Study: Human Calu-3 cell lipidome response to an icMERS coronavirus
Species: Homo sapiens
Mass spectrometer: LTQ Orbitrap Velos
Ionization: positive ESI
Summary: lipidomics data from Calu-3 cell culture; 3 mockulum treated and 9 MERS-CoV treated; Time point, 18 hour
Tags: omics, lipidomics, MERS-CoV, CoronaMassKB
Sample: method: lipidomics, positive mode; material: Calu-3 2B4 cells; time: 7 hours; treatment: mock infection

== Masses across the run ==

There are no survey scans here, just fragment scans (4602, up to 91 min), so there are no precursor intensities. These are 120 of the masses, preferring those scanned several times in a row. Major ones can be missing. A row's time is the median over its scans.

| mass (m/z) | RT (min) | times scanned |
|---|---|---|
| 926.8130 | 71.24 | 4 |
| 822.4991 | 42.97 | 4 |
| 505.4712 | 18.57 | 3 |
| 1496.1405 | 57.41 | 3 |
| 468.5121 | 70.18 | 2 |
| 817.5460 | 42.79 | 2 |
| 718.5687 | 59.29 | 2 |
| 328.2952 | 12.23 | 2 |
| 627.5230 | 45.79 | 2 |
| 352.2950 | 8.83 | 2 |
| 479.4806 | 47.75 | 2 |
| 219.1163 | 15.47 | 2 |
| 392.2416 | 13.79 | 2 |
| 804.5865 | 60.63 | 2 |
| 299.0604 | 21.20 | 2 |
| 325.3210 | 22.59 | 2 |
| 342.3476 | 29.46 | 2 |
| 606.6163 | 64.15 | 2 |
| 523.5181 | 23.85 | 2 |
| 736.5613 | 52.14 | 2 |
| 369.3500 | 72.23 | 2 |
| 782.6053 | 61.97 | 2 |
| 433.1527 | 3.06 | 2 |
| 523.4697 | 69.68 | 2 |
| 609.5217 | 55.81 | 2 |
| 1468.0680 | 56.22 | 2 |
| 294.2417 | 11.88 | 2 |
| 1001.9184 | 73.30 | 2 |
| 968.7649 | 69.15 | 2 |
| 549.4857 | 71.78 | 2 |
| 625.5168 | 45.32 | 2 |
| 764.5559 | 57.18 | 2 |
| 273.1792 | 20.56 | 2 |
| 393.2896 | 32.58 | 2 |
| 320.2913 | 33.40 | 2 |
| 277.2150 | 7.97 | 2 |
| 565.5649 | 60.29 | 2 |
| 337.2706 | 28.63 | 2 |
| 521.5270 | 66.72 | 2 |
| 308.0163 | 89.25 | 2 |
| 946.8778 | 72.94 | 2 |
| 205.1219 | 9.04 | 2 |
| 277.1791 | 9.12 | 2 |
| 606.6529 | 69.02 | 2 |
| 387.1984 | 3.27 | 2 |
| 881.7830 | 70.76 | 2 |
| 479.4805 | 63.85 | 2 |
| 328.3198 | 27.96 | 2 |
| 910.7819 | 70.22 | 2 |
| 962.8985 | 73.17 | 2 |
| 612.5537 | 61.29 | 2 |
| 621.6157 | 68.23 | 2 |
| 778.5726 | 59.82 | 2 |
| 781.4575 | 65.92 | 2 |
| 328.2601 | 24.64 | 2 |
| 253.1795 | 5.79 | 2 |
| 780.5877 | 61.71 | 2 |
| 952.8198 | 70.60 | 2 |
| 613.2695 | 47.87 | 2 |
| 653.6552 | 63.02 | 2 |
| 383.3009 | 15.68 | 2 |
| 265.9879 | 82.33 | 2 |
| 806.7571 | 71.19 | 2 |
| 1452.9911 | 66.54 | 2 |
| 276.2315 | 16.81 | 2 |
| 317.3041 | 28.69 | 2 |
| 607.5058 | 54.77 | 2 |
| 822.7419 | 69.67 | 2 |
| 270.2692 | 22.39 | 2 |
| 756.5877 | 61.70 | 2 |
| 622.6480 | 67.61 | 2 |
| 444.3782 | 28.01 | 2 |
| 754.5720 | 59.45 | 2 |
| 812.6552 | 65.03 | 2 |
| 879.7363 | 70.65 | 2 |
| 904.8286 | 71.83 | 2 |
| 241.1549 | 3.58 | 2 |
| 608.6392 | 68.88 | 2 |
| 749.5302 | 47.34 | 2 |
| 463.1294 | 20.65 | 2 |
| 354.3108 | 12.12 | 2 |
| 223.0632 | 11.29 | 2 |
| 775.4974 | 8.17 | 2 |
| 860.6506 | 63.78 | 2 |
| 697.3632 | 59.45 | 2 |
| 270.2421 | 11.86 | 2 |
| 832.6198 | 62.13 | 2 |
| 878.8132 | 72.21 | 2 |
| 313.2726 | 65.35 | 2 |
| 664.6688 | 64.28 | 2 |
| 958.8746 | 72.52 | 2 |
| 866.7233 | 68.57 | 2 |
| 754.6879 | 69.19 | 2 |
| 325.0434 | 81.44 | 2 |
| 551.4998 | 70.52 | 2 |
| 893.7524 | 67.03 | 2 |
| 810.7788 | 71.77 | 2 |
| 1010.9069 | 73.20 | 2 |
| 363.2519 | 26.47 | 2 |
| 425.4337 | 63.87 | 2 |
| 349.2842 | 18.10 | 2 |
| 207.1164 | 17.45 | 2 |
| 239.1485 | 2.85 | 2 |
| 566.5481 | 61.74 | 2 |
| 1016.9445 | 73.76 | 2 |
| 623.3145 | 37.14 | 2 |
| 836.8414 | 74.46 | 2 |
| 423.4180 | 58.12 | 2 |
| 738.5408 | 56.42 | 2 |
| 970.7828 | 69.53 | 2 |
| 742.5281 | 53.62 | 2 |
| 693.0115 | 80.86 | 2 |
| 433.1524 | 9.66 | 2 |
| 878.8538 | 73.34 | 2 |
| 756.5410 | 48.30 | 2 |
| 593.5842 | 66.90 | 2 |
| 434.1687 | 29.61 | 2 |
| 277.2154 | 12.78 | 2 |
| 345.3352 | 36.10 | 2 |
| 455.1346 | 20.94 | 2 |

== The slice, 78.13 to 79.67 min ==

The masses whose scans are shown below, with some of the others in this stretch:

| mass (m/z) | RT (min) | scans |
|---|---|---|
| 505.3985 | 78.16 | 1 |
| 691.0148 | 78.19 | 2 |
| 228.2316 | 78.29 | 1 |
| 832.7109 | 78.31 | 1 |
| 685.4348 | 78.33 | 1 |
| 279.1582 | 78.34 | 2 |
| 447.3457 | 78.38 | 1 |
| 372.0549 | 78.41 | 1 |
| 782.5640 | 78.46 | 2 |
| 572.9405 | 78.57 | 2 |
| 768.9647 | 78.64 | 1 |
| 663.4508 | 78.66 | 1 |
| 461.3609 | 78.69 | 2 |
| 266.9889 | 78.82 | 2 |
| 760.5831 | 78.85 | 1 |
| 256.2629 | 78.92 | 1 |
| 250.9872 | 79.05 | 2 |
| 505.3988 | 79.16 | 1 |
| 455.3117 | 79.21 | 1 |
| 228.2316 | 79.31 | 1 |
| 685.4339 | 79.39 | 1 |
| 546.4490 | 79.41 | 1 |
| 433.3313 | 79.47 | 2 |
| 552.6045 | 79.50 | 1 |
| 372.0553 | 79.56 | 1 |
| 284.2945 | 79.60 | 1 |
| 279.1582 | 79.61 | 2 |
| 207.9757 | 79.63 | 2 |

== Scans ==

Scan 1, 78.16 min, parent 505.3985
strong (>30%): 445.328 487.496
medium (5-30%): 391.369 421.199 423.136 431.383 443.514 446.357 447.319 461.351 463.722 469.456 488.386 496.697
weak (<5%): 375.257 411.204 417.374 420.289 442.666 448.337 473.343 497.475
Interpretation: Best ion formula, uncertain: C30H53N2O4+. This scan alone may not settle the call.

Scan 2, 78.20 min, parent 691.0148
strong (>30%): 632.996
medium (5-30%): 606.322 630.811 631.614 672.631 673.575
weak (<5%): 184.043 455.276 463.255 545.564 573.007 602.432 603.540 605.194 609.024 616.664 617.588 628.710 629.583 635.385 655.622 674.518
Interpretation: Reads as inorganic or metal-containing ion. This scan alone may not settle the call.

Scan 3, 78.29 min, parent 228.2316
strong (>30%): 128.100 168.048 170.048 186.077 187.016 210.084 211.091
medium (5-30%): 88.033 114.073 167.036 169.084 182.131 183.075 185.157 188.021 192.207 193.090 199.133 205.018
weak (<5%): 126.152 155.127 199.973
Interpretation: Best ion formula, uncertain: C14H30NO+. Some main peaks are unassigned, so the spectrum may be mixed.

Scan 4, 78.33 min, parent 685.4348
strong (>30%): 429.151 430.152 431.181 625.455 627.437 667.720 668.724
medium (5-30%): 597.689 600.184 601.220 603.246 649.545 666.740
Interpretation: Ion formula C42H63NaO4P+; adduct and structure open. This ion alone may not settle the call.

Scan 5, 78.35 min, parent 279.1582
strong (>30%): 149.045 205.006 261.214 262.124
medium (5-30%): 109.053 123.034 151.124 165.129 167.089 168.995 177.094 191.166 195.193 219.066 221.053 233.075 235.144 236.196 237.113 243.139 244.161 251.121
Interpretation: Ion formula C16H23O4+; adduct and structure open. This scan alone may not settle the call. Some main peaks are unassigned, so the spectrum may be mixed.

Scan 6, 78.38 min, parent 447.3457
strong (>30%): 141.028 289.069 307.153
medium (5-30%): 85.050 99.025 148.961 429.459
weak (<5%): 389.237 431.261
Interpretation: Best ion formula, uncertain: C28H47O4+. This scan alone may not settle the call. Some main peaks are unassigned, so the spectrum may be mixed.

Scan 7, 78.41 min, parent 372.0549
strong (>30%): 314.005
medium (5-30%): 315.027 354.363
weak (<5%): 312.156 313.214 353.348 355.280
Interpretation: Reads as inorganic or metal-containing ion. This scan alone may not settle the call.

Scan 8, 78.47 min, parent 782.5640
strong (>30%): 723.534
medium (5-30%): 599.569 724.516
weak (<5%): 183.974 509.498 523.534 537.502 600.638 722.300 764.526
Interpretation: [M+Na]+ of PC 34:1, C42H82NO8P. This scan alone may not settle the call.
Assigned peaks: 723.534: C42H76O7P+

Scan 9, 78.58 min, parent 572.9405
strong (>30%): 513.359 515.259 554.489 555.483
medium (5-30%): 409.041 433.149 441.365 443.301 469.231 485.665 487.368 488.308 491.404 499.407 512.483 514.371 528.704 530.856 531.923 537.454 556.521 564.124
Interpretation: Reads as inorganic or metal-containing ion. This scan alone may not settle the call.

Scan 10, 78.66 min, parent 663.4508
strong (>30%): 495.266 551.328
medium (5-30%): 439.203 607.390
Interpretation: [M+H]+ of C42H63O4P; best candidate, uncertain: Tris(2,4-di-tert-butylphenyl)phosphate, CC(C)(C)c1ccc(OP(=O)(Oc2ccc(C(C)(C)C)cc2C(C)(C)C)Oc2ccc(C(C)(C)C)cc2C(C)(C)C)c(C(C)(C)C)c1. Likely class: Organic phosphoric acids and derivatives.
Ranked candidates for C42H63O4P [M+H]+: 54% Tris(2,4-di-tert-butylphenyl)phosphate, CC(C)(C)c1ccc(OP(=O)(Oc2ccc(C(C)(C)C)cc2C(C)(C)C)Oc2ccc(C(C)(C)C)cc2C(C)(C)C)c(C(C)(C)C)c1 | 4% tris(3,5-ditert-butylphenyl) phosphate, CC(C)(C)c1cc(OP(=O)(Oc2cc(C(C)(C)C)cc(C(C)(C)C)c2)Oc2cc(C(C)(C)C)cc(C(C)(C)C)c2)cc(C(C)(C)C)c1 | 42% not listed
Assigned peaks: 439.203: C26H32O4P+ | 495.266: C30H40O4P+ | 551.328: C34H48O4P+ | 607.390: C38H56O4P+

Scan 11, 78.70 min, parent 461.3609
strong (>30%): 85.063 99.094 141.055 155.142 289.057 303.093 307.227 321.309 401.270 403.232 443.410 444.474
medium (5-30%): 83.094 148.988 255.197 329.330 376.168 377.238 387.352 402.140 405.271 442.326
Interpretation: Best ion formula, uncertain: C29H49O4+. Some main peaks are unassigned, so the spectrum may be mixed.

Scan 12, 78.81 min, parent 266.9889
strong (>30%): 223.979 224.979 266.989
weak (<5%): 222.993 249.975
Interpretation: Reads as inorganic or metal-containing ion.

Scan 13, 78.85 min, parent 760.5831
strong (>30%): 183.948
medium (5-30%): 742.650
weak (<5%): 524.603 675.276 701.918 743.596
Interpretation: Best ion formula, uncertain: C42H83NO8P+. This scan alone may not settle the call. Some main peaks are unassigned, so the spectrum may be mixed.

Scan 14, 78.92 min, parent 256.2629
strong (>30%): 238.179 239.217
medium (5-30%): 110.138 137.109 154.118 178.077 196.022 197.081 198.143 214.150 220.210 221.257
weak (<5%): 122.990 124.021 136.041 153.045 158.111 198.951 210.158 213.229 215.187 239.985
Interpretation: Best ion formula, uncertain: C16H34NO+. This scan alone may not settle the call. Some main peaks are unassigned, so the spectrum may be mixed.

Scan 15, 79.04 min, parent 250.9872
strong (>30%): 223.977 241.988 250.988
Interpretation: Reads as inorganic or metal-containing ion.

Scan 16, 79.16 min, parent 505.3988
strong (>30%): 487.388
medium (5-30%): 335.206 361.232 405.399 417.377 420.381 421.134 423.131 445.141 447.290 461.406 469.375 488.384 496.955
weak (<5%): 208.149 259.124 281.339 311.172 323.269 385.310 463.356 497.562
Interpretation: Best ion formula, uncertain: C30H53N2O4+.

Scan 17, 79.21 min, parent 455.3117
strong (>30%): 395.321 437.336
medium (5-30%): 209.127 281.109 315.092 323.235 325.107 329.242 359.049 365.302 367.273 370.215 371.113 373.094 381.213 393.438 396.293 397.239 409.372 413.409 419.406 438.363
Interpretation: Best ion formula, uncertain: C27H44NaO4+. This ion alone may not settle the call.

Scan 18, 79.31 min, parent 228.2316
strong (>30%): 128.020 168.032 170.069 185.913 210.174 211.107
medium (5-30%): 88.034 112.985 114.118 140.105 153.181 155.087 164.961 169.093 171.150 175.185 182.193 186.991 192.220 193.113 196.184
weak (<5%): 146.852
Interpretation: Best ion formula, uncertain: C14H30NO+. Some main peaks are unassigned, so the spectrum may be mixed.

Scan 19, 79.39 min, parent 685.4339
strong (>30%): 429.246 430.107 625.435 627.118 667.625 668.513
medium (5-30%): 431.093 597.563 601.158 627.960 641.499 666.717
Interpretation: Ion formula C42H63NaO4P+; adduct and structure open. This ion alone may not settle the call.

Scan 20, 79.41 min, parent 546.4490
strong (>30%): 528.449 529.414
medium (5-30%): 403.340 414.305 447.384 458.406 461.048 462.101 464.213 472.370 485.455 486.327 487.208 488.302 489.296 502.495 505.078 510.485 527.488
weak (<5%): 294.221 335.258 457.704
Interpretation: Best ion formula, uncertain: C34H60NO4+. This scan alone may not settle the call.

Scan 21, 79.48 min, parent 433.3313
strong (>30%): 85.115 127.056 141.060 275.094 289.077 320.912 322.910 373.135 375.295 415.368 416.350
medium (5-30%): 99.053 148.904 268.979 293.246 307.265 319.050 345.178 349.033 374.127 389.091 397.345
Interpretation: Best ion formula, uncertain: C27H45O4+. This scan alone may not settle the call. Some main peaks are unassigned, so the spectrum may be mixed.

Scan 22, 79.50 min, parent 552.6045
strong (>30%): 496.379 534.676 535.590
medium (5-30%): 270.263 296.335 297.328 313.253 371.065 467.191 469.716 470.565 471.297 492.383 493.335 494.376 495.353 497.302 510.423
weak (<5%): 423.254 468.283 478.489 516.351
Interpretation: Best ion formula, uncertain: C37H78NO+. This scan alone may not settle the call.

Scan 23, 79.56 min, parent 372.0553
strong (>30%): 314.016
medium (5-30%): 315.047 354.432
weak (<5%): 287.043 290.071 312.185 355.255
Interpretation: Reads as inorganic or metal-containing ion. This scan alone may not settle the call.

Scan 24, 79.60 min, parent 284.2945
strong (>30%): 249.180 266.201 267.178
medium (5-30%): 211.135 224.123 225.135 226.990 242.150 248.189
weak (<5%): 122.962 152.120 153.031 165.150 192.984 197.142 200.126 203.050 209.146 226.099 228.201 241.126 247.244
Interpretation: Best ion formula, uncertain: C18H38NO+. This scan alone may not settle the call. Some main peaks are unassigned, so the spectrum may be mixed.

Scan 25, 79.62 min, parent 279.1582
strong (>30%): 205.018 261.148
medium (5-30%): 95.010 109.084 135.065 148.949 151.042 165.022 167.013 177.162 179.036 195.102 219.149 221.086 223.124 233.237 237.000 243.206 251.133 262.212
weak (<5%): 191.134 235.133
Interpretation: Best ion formula, uncertain: C16H23O4+. Some main peaks are unassigned, so the spectrum may be mixed.

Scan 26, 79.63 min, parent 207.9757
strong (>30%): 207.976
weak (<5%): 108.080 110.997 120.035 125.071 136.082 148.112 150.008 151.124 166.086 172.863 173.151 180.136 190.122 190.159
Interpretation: Not annotated.

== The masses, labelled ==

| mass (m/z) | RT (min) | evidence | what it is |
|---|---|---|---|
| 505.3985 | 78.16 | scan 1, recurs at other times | tentatively C30H53N2O4+ (perhaps background, or a peak's tail) |
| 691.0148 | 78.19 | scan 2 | probably an inorganic or metal-containing ion |
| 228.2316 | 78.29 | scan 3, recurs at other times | tentatively C14H30NO+ (the spectrum may be mixed) (perhaps background, or a peak's tail) |
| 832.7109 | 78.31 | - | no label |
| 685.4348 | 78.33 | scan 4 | probably C42H63NaO4P+ |
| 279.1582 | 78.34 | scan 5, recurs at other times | probably C16H23O4+ (the spectrum may be mixed) (perhaps background, or a peak's tail) |
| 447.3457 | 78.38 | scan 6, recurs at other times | tentatively C28H47O4+ (the spectrum may be mixed) (perhaps background, or a peak's tail) |
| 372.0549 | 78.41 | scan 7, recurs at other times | probably an inorganic or metal-containing ion (perhaps background, or a peak's tail) |
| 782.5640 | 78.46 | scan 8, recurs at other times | likely PC 34:1, C42H82NO8P [M+Na]+ (perhaps background, or a peak's tail) |
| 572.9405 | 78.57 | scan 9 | probably an inorganic or metal-containing ion |
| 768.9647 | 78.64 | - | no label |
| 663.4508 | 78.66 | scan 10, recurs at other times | tentatively Tris(2,4-di-tert-butylphenyl)phosphate, C42H63O4P [M+H]+, usually a lab contaminant (perhaps background, or a peak's tail) |
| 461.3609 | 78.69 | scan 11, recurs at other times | tentatively C29H49O4+ (the spectrum may be mixed) (perhaps background, or a peak's tail) |
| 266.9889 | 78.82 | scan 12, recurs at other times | probably an inorganic or metal-containing ion (perhaps background, or a peak's tail) |
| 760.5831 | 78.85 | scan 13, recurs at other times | tentatively C42H83NO8P+ (the spectrum may be mixed) (perhaps background, or a peak's tail) |
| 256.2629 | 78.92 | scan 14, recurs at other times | tentatively C16H34NO+ (the spectrum may be mixed) (perhaps background, or a peak's tail) |
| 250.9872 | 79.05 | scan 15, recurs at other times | probably an inorganic or metal-containing ion (perhaps background, or a peak's tail) |
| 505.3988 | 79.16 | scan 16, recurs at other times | tentatively C30H53N2O4+ (perhaps background, or a peak's tail) |
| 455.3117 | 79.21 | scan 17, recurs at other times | tentatively C27H44NaO4+ (perhaps background, or a peak's tail) |
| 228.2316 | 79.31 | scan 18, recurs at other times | tentatively C14H30NO+ (the spectrum may be mixed) (perhaps background, or a peak's tail) |
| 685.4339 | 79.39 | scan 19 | probably C42H63NaO4P+ |
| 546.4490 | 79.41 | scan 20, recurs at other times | tentatively C34H60NO4+ (perhaps background, or a peak's tail) |
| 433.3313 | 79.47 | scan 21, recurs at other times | tentatively C27H45O4+ (the spectrum may be mixed) (perhaps background, or a peak's tail) |
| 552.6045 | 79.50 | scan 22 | tentatively C37H78NO+ |
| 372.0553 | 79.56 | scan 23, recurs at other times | probably an inorganic or metal-containing ion (perhaps background, or a peak's tail) |
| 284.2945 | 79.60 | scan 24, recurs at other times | tentatively C18H38NO+ (the spectrum may be mixed) (perhaps background, or a peak's tail) |
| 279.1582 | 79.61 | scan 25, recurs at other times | tentatively C16H23O4+ (the spectrum may be mixed) (perhaps background, or a peak's tail) |
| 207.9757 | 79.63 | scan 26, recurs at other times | no label (perhaps background, or a peak's tail) |